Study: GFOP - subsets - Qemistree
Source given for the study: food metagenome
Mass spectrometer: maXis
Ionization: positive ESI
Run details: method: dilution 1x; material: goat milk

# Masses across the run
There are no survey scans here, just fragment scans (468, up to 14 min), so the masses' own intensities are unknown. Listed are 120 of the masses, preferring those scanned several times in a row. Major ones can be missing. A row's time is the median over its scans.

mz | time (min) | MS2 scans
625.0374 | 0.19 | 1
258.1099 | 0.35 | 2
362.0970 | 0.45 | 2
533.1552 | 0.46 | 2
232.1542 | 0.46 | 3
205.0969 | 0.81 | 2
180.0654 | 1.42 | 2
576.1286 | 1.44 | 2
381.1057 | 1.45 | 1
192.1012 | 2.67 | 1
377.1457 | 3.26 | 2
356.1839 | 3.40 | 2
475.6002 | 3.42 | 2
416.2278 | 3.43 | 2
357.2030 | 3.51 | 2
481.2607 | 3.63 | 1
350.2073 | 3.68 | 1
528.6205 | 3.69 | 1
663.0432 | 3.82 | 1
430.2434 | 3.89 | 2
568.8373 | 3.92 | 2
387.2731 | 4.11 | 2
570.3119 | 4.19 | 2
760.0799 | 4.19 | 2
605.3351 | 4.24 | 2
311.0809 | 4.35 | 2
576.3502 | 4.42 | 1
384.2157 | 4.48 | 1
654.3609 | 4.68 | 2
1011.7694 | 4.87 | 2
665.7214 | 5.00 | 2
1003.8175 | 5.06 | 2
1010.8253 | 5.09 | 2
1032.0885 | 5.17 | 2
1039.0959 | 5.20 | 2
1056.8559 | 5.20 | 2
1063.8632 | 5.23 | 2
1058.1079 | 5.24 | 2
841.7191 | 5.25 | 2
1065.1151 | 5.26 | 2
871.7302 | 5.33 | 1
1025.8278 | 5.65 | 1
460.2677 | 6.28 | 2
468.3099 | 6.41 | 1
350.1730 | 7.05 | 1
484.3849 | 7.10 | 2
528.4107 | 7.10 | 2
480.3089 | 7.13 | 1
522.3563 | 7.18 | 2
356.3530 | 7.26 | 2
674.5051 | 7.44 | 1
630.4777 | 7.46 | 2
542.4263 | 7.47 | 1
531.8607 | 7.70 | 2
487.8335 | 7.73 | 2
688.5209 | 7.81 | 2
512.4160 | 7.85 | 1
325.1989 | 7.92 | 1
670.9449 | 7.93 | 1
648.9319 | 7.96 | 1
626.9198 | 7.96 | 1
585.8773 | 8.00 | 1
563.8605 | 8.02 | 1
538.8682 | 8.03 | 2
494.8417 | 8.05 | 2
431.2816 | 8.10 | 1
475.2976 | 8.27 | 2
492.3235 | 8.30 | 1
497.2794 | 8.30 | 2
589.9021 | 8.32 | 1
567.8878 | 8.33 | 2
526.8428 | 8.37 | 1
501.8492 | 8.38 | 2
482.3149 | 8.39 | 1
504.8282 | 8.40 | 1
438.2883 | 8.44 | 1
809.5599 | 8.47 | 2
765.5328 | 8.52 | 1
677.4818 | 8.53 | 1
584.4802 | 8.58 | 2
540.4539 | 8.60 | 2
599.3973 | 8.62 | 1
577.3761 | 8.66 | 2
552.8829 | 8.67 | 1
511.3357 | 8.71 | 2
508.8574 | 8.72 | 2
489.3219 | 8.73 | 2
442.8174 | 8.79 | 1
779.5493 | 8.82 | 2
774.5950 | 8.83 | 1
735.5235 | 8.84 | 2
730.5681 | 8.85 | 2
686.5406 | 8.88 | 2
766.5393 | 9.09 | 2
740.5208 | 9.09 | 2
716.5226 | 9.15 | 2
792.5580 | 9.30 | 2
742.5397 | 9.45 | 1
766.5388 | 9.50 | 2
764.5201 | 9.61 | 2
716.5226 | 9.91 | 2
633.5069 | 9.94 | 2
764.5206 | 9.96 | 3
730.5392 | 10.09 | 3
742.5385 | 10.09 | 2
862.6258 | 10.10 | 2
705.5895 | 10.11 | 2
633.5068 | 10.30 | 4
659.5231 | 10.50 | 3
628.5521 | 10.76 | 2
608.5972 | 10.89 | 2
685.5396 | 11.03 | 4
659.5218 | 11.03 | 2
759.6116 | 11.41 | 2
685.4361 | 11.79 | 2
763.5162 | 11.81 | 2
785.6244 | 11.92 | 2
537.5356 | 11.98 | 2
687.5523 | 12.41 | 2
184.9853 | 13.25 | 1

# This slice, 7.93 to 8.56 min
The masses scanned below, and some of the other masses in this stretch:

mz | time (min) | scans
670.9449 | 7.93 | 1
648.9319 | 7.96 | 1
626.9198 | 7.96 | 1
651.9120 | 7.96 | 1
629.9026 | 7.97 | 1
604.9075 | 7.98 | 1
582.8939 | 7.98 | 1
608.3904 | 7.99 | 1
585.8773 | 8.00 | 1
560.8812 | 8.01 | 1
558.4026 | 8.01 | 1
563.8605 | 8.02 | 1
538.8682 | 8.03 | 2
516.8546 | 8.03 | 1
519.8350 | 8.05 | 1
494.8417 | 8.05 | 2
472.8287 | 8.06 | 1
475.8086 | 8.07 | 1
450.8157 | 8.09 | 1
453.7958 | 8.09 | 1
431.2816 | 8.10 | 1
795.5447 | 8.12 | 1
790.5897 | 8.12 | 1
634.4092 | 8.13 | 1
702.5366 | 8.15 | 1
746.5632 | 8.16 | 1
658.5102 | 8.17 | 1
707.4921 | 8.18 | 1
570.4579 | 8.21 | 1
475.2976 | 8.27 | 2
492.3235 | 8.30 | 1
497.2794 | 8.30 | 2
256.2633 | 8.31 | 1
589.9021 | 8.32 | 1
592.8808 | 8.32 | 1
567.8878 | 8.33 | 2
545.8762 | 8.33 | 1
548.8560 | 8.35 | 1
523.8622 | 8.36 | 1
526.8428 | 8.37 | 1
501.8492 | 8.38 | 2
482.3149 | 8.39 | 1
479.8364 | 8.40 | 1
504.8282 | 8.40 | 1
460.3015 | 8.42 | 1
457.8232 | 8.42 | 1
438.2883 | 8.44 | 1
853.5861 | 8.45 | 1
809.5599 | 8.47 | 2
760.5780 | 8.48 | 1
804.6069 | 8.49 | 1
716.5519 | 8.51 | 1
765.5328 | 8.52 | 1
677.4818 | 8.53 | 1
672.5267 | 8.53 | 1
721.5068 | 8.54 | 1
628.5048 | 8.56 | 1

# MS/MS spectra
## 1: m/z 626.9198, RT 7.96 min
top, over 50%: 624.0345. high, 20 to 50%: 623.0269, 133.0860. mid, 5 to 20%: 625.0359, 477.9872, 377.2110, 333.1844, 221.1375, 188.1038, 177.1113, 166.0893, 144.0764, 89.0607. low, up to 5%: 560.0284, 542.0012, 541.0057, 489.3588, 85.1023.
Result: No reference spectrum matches. No confident formula. Small ions: 144.0764 C5H10N3O2+, 133.0860 C6H13O3+.

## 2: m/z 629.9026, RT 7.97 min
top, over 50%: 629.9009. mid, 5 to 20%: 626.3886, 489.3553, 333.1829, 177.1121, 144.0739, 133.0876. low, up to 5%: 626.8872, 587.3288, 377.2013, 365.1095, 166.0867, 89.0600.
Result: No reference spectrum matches. No confident formula. Small ions: 166.0867 C9H12NO2+, 89.0600 C4H9O2+.

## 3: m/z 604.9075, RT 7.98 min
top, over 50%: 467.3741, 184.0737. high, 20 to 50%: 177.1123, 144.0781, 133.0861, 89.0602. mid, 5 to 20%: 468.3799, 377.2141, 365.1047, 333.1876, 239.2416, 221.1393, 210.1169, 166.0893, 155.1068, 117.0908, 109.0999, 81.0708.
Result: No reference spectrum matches. No confident formula. Small ions: 155.1068 C9H15O2+, 133.0861 C6H13O3+, 89.0602 C4H9O2+.

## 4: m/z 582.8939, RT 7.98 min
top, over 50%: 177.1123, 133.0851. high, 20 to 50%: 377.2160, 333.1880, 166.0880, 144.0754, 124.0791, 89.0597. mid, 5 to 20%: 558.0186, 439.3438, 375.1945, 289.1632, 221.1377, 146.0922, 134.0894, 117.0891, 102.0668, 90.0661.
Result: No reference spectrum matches. No confident formula. Small ions: 146.0922 C5H12N3O2+, 89.0597 C4H9O2+.

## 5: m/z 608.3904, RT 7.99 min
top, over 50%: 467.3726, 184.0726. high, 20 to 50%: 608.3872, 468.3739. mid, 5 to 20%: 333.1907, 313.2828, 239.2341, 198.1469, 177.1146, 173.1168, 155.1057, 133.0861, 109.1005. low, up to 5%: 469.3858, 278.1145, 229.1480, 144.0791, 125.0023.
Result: Fragment formulas: 467.3726 C28H51O5+, 278.1145 C11H21NO5P+, 184.0726 C5H15NO4P+, 173.1168 C9H17O3+, 133.0861 C6H13O3+, 109.1005 C8H13+. The ion is C30H59NO9P+.

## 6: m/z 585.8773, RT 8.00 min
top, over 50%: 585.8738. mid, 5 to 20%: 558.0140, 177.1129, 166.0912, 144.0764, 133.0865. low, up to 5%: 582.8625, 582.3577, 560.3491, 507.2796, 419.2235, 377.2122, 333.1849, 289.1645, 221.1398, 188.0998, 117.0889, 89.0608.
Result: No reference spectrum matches. No confident formula. Small ions: 144.0764 C5H10N3O2+, 133.0865 C6H13O3+.

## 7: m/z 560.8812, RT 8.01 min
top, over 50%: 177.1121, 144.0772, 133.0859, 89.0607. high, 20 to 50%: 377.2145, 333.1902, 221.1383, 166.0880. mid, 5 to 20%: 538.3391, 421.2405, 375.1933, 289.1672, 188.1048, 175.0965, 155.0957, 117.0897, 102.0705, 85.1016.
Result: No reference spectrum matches. No confident formula. Small ions: 133.0859 C6H13O3+, 85.1016 C6H13+.

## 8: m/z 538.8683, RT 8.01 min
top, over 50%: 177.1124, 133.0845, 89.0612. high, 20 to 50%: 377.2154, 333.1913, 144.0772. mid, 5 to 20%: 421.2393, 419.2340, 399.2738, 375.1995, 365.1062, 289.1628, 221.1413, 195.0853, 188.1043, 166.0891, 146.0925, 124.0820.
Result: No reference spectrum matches. No confident formula. Small ions: 146.0925 C5H12N3O2+.

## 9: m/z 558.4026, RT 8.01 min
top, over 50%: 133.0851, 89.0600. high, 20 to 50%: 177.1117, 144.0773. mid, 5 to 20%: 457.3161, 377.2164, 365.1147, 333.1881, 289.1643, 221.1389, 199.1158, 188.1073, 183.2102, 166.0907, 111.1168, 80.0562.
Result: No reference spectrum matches. No confident formula. Small ions: 111.1168 C8H15+, 89.0600 C4H9O2+.

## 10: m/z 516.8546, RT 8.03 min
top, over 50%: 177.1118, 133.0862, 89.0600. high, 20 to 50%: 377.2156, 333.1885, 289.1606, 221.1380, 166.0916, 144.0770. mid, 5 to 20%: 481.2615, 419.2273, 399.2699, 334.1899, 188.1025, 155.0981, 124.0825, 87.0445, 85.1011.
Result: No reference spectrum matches. No confident formula. Small ions: 144.0770 C5H10N3O2+, 133.0862 C6H13O3+, 89.0600 C4H9O2+, 87.0445 C4H7O2+, 85.1011 C6H13+.

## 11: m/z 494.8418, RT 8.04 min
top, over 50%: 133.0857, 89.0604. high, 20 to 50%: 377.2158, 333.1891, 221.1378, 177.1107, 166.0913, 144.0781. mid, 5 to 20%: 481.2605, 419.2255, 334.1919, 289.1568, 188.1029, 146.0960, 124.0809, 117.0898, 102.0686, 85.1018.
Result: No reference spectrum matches. No confident formula. Small ions: 146.0960 C10H12N+, 133.0857 C6H13O3+, 89.0604 C4H9O2+, 85.1018 C6H13+.

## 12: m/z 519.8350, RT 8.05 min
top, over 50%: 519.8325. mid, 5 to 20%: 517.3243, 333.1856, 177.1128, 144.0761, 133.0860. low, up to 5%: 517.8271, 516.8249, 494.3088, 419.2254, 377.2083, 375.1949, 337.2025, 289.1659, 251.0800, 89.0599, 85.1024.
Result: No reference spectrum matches. No confident formula. Small ions: 144.0761 C5H10N3O2+, 133.0860 C6H13O3+, 89.0599 C4H9O2+.

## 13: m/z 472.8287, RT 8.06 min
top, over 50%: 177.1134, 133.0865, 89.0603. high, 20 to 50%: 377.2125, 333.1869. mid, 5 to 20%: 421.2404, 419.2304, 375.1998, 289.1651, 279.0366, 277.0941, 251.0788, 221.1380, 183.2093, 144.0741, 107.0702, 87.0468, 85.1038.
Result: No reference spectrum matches. No confident formula. Small ions: 133.0865 C6H13O3+, 107.0702 C4H11O3+, 89.0603 C4H9O2+.

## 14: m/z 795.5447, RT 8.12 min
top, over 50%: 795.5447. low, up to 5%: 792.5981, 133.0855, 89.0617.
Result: The ion is C39H80NaO14+. Another ion of the same compound would help confirm this.

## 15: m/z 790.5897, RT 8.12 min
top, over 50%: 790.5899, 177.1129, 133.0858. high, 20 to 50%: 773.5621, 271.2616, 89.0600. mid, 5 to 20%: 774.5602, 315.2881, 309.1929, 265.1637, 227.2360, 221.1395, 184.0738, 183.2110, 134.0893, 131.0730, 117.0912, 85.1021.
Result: Likely formula C39H80O14 ([M+NH4]+, ion C39H84NO14+). Likely class: Organooxygen compounds.
Possible structures for C39H80O14 [M+NH4]+ (probability): CCCCCCCCCCCCCOCCOCCOCCOCCOCCOCCOCCOCCOCCOCCOCCOCCOCCO: 37% | CC(C)CCCCCCCCCCOCCOCCOCCOCCOCCOCCOCCOCCOCCOCCOCCOCCOCCO: 6% | other: 57%

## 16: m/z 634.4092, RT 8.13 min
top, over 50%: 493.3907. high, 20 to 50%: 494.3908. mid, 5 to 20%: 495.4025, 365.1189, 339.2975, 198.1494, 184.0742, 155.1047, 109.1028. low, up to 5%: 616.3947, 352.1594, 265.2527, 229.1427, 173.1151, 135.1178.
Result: The ion is C32H61NO9P+. Likely class: Glycerophospholipids.

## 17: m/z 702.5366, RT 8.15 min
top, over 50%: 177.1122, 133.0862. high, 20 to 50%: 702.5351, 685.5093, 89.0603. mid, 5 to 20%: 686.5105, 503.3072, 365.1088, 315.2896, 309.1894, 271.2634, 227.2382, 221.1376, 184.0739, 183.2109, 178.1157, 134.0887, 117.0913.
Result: Tentatively CCCCCCCCCCCCCOCCOCCOCCOCCOCCOCCOCCOCCOCCOCCOCCO or a related isomer (C35H72O12, [M+NH4]+).
Possible structures for C35H72O12 [M+NH4]+ (probability): CCCCCCCCCCCCCOCCOCCOCCOCCOCCOCCOCCOCCOCCOCCOCCO: 41% | CC(C)CCCCCCCCCCOCCOCCOCCOCCOCCOCCOCCOCCOCCOCCOCCO: 7% | other: 52%

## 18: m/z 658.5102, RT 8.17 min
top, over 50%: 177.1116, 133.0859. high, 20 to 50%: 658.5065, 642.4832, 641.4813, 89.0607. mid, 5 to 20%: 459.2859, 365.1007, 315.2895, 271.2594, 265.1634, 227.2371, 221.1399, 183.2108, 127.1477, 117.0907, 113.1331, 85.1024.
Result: Likely formula C33H68O11 ([M+NH4]+, ion C33H72NO11+). Likely class: Organooxygen compounds.
Possible structures for C33H68O11 [M+NH4]+ (probability): C13-Alcohol-10-ethoxylate, CCCCCCCCCCCCCOCCOCCOCCOCCOCCOCCOCCOCCOCCOCCO: 26% | CC(C)CCCCCCCCCCOCCOCCOCCOCCOCCOCCOCCOCCOCCOCCO: 9% | other: 65%

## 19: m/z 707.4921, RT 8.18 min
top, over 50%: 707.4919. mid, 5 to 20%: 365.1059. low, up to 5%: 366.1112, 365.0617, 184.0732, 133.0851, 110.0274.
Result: Elutes with scan 17, and the two masses fit one molecule, C35H72O12, as [M+NH4]+ there and [M+Na]+ here. Tentatively CCCCCCCCCCCCCOCCOCCOCCOCCOCCOCCOCCOCCOCCOCCOCCO or a related isomer (C35H72O12, [M+Na]+). Another ion of the same compound would help confirm this.

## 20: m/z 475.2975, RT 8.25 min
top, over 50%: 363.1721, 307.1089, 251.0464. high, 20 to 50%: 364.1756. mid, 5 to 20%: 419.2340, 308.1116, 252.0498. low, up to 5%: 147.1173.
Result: Likely formula C28H43O4P ([M+H]+, ion C28H44O4P+). Likely class: Organic phosphoric acids and derivatives.

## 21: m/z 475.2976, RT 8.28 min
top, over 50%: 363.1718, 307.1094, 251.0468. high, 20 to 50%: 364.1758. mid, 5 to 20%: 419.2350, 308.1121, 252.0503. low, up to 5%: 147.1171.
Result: Fragments: 419.2350 C24H36O4P+, 363.1718 C20H28O4P+, 307.1094 C16H20O4P+, 251.0468 C12H12O4P+. Likely formula C28H43O4P ([M+H]+, ion C28H44O4P+).

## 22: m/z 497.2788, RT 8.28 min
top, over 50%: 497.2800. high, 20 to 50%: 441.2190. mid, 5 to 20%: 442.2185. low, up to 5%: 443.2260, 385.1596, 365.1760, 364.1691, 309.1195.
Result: Comes out with scan 20, and the two masses fit one molecule, C28H43O4P, as [M+H]+ there and [M+Na]+ here. So this ion is probably C28H43NaO4P+.

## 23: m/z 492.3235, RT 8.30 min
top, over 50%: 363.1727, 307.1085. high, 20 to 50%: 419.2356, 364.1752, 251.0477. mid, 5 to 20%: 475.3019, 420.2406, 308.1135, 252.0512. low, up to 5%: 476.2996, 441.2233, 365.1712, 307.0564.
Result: Elutes with scan 20, and together they fit one molecule, C28H43O4P, as [M+H]+ there and [M+NH4]+ here. [M+NH4]+ of C28H43O4P; best candidate, uncertain: bis(2,4-ditert-butylphenyl) hydrogen phosphate, CC(C)(C)c1ccc(OP(=O)(O)Oc2ccc(C(C)(C)C)cc2C(C)(C)C)c(C(C)(C)C)c1.
Possible structures for C28H43O4P [M+NH4]+ (probability): bis(2,4-ditert-butylphenyl) hydrogen phosphate, CC(C)(C)c1ccc(OP(=O)(O)Oc2ccc(C(C)(C)C)cc2C(C)(C)C)c(C(C)(C)C)c1: 64% | bis(2,6-ditert-butylphenyl) hydrogen phosphate, CC(C)(C)c1cccc(C(C)(C)C)c1OP(=O)(O)Oc1c(C(C)(C)C)cccc1C(C)(C)C: 4% | bis(3,5-ditert-butylphenyl) hydrogen phosphate, CC(C)(C)c1cc(OP(=O)(O)Oc2cc(C(C)(C)C)cc(C(C)(C)C)c2)cc(C(C)(C)C)c1: 3% | other: 29%

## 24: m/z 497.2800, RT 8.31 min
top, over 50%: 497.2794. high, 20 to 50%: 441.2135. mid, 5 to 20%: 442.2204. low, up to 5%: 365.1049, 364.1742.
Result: Elutes with scan 23, and together they fit one molecule, C28H43O4P, as [M+NH4]+ there and [M+Na]+ here. The ion is then C28H43NaO4P+.

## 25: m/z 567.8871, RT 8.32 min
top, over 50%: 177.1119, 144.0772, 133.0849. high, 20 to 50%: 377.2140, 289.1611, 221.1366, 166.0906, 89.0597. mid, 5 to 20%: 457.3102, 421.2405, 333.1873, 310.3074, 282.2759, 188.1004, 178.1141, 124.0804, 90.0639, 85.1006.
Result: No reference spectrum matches. No confident formula. Small ions: 89.0597 C4H9O2+, 85.1006 C6H13+.

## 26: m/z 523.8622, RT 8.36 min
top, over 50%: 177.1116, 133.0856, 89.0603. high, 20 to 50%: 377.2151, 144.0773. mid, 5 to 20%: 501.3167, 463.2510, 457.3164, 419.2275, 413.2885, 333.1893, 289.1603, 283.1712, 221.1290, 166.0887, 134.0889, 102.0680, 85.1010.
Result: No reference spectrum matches. No confident formula. Small ions: 89.0603 C4H9O2+, 85.1010 C6H13+.

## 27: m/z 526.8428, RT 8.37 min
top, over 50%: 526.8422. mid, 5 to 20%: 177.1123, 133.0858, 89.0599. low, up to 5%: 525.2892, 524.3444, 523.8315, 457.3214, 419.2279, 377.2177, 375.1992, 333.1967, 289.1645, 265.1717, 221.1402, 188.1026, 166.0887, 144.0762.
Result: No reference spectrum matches. No confident formula. Small ions: 144.0762 C5H10N3O2+, 133.0858 C6H13O3+, 89.0599 C4H9O2+.

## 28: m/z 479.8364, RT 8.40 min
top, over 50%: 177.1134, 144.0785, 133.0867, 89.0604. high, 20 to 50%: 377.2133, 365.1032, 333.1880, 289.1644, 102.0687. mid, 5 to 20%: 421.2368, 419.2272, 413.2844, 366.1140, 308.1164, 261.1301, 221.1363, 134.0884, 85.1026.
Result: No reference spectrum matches. No confident formula. Small ions: 133.0867 C6H13O3+, 89.0604 C4H9O2+.

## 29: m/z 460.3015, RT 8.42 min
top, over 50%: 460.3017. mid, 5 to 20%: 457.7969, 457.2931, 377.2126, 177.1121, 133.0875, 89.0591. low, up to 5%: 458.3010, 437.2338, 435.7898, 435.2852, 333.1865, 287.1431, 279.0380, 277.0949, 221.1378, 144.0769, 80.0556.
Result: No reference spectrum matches. No confident formula. Small ions: 144.0769 C5H10N3O2+, 89.0591 C4H9O2+.

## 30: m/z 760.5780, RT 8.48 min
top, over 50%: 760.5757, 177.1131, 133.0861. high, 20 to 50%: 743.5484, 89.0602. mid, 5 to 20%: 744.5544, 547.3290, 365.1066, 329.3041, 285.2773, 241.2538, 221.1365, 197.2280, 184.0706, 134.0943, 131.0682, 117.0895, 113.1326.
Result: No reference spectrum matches. No confident formula. Small ions: 133.0861 C6H13O3+, 113.1326 C8H17+, 89.0602 C4H9O2+.

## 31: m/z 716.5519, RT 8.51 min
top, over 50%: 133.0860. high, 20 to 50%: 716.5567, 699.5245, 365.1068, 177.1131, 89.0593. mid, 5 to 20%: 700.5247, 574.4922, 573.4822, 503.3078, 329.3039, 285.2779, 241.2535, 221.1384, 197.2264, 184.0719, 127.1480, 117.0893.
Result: Tentatively CCCCCCCCCCCCCCOCCOCCOCCOCCOCCOCCOCCOCCOCCOCCOCCO or a related isomer (C36H74O12, [M+NH4]+).
Possible structures for C36H74O12 [M+NH4]+ (probability): CCCCCCCCCCCCCCOCCOCCOCCOCCOCCOCCOCCOCCOCCOCCOCCO: 21% | other: 79%

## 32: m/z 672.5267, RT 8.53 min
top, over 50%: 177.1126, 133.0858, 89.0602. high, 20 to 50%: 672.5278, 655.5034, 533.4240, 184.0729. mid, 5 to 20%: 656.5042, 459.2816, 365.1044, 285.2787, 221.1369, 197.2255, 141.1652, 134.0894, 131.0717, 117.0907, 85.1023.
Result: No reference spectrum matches. No confident formula. Small ions: 133.0858 C6H13O3+, 89.0602 C4H9O2+.

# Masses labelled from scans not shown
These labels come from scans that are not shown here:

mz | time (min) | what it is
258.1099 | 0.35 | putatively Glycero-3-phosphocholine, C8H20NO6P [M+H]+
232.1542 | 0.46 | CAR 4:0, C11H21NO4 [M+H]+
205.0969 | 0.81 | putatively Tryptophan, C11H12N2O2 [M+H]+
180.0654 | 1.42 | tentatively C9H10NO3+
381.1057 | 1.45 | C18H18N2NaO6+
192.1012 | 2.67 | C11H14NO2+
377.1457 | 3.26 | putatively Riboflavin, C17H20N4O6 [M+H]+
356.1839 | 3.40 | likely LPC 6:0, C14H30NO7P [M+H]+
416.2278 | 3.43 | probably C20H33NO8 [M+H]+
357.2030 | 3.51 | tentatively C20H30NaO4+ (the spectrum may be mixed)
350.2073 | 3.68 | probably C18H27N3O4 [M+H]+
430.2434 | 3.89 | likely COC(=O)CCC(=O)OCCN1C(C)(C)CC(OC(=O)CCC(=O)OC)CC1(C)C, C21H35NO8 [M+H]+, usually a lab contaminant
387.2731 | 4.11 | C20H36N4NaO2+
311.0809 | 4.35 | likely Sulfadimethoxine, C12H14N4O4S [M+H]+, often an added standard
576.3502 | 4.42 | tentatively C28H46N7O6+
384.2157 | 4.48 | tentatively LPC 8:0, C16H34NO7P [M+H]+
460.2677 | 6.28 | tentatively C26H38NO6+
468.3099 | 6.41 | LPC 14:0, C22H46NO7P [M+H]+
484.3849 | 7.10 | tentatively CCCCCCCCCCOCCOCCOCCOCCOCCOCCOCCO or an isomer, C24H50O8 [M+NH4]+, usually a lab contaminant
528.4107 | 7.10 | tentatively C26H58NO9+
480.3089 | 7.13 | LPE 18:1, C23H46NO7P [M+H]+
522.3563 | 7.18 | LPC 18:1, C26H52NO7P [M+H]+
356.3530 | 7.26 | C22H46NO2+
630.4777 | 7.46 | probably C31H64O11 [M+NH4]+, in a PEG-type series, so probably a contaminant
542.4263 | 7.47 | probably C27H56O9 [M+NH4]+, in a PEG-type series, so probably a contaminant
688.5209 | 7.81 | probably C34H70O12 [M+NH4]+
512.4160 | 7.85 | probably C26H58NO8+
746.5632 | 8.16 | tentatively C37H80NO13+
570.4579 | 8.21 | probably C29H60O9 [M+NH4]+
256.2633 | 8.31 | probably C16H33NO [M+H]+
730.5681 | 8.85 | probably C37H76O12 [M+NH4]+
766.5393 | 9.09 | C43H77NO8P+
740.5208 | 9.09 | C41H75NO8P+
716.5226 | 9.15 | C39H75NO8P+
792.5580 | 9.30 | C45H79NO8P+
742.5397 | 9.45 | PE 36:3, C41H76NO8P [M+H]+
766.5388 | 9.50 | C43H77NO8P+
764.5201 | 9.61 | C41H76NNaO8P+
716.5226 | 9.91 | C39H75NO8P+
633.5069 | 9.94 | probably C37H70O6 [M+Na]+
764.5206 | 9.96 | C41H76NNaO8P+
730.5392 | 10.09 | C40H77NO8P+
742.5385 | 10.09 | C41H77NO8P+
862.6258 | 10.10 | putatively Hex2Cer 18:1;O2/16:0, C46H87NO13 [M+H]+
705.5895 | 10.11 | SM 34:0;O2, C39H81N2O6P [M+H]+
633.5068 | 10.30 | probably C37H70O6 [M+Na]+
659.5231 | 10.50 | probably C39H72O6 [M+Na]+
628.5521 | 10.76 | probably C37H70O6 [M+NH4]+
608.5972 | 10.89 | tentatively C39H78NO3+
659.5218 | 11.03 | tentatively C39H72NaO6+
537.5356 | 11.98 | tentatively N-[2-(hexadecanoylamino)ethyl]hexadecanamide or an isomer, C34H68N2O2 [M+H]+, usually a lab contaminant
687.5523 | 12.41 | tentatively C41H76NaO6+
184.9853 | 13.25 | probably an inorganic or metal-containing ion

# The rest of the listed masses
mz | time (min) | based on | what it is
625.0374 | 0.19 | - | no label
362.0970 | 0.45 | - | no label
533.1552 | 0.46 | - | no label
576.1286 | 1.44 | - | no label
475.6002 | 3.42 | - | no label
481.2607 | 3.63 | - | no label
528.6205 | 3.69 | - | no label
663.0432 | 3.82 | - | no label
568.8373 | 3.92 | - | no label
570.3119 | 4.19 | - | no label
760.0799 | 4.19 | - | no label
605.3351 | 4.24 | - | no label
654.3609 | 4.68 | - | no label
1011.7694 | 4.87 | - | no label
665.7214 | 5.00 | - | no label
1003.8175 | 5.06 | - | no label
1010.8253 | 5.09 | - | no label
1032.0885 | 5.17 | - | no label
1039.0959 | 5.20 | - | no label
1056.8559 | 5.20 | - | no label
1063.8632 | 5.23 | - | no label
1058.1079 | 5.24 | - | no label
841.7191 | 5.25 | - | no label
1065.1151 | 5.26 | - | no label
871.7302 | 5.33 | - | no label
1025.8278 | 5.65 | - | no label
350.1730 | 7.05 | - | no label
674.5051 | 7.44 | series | likely a PEG-type polymer or detergent, in a series with steps of C2H4O
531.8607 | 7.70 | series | likely a PEG-type polymer or detergent, in a series with steps of C2H4O
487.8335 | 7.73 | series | likely a PEG-type polymer or detergent, in a series with steps of C2H4O
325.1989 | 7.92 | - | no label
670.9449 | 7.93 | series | likely a PEG-type polymer or detergent, in a series with steps of C2H4O
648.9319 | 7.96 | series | likely a PEG-type polymer or detergent, in a series with steps of C2H4O
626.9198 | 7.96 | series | likely a PEG-type polymer or detergent, in a series with steps of C2H4O
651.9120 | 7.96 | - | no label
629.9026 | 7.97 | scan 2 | no label
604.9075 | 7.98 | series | likely a PEG-type polymer or detergent, in a series with steps of C2H4O
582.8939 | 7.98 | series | likely a PEG-type polymer or detergent, in a series with steps of C2H4O
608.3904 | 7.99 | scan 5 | C30H59NO9P+
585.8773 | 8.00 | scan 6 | no label
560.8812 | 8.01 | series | likely a PEG-type polymer or detergent, in a series with steps of C2H4O
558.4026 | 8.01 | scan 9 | no label
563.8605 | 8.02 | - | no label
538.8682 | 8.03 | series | likely a PEG-type polymer or detergent, in a series with steps of C2H4O
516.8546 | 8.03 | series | likely a PEG-type polymer or detergent, in a series with steps of C2H4O
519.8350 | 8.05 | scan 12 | no label
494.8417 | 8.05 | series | likely a PEG-type polymer or detergent, in a series with steps of C2H4O
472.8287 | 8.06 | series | likely a PEG-type polymer or detergent, in a series with steps of C2H4O
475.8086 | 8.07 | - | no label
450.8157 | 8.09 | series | likely a PEG-type polymer or detergent, in a series with steps of C2H4O
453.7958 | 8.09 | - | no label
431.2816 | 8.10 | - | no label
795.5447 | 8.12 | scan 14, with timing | probably [M+Na]+ of the molecule that gives 790.5897 (C39H80O14)
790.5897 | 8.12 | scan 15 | probably C39H80O14 [M+NH4]+
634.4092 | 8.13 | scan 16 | C32H61NO9P+
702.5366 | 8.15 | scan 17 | tentatively CCCCCCCCCCCCCOCCOCCOCCOCCOCCOCCOCCOCCOCCOCCOCCO or an isomer, C35H72O12 [M+NH4]+, usually a lab contaminant
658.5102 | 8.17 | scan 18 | probably C33H68O11 [M+NH4]+
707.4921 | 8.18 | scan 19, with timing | probably [M+Na]+ of the molecule that gives 702.5366 (C35H72O12), usually a lab contaminant
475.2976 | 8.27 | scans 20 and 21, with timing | probably [M+H]+ of the molecule that gives 492.3235 (C28H43O4P), usually a lab contaminant
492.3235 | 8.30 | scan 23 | tentatively bis(2,4-ditert-butylphenyl) hydrogen phosphate, C28H43O4P [M+NH4]+, usually a lab contaminant
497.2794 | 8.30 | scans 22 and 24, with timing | probably [M+Na]+ of the molecule that gives 492.3235 (C28H43O4P), usually a lab contaminant
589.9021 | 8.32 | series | likely a PEG-type polymer or detergent, in a series with steps of C2H4O
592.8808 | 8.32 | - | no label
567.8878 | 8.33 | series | likely a PEG-type polymer or detergent, in a series with steps of C2H4O
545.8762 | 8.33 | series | likely a PEG-type polymer or detergent, in a series with steps of C2H4O
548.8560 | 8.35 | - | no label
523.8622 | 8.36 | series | likely a PEG-type polymer or detergent, in a series with steps of C2H4O
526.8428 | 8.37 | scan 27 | no label
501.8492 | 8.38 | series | likely a PEG-type polymer or detergent, in a series with steps of C2H4O
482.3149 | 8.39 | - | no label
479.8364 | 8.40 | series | likely a PEG-type polymer or detergent, in a series with steps of C2H4O
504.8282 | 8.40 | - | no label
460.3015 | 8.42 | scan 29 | no label
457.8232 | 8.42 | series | likely a PEG-type polymer or detergent, in a series with steps of C2H4O
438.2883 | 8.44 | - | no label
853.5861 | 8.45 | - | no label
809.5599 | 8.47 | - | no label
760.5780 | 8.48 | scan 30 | no label
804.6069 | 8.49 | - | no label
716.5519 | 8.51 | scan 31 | tentatively CCCCCCCCCCCCCCOCCOCCOCCOCCOCCOCCOCCOCCOCCOCCOCCO or an isomer, C36H74O12 [M+NH4]+, usually a lab contaminant
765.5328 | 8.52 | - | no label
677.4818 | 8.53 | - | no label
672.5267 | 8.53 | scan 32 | no label
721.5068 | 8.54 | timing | probably [M+Na]+ of the molecule that gives 716.5519 (C36H74O12), usually a lab contaminant
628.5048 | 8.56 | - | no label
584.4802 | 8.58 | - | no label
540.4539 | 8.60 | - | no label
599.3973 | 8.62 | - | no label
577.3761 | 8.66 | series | likely a PEG-type polymer or detergent, in a series with steps of C2H4O
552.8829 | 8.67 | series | likely a PEG-type polymer or detergent, in a series with steps of C2H4O
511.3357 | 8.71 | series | likely a PEG-type polymer or detergent, in a series with steps of C2H4O
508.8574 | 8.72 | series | likely a PEG-type polymer or detergent, in a series with steps of C2H4O
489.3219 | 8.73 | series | likely a PEG-type polymer or detergent, in a series with steps of C2H4O
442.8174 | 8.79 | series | likely a PEG-type polymer or detergent, in a series with steps of C2H4O
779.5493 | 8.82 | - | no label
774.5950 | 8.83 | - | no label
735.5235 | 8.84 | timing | probably [M+Na]+ of the molecule that gives 730.5681 (C37H76O12)
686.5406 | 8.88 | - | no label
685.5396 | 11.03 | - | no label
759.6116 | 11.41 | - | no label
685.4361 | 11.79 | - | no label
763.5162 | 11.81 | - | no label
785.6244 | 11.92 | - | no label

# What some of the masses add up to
- At 8.12 min, 2 masses probably come from one molecule, C39H80O14: 790.5897 [M+NH4]+ and 795.5447 [M+Na]+.
- At 8.15 min, 2 masses probably come from one molecule, tentatively CCCCCCCCCCCCCOCCOCCOCCOCCOCCOCCOCCOCCOCCOCCOCCO or an isomer (C35H72O12), usually a lab contaminant: 702.5366 [M+NH4]+ and 707.4921 [M+Na]+.
- At 8.30 min, 3 masses probably come from one molecule, tentatively bis(2,4-ditert-butylphenyl) hydrogen phosphate (C28H43O4P), usually a lab contaminant: 492.3235 [M+NH4]+, 475.2976 [M+H]+ and 497.2794 [M+Na]+.
- At 8.51 min, 2 masses probably come from one molecule, tentatively CCCCCCCCCCCCCCOCCOCCOCCOCCOCCOCCOCCOCCOCCOCCOCCO or an isomer (C36H74O12), usually a lab contaminant: 716.5519 [M+NH4]+ and 721.5068 [M+Na]+.
- At 8.85 min, 2 masses probably come from one molecule, C37H76O12: 730.5681 [M+NH4]+ and 735.5235 [M+Na]+.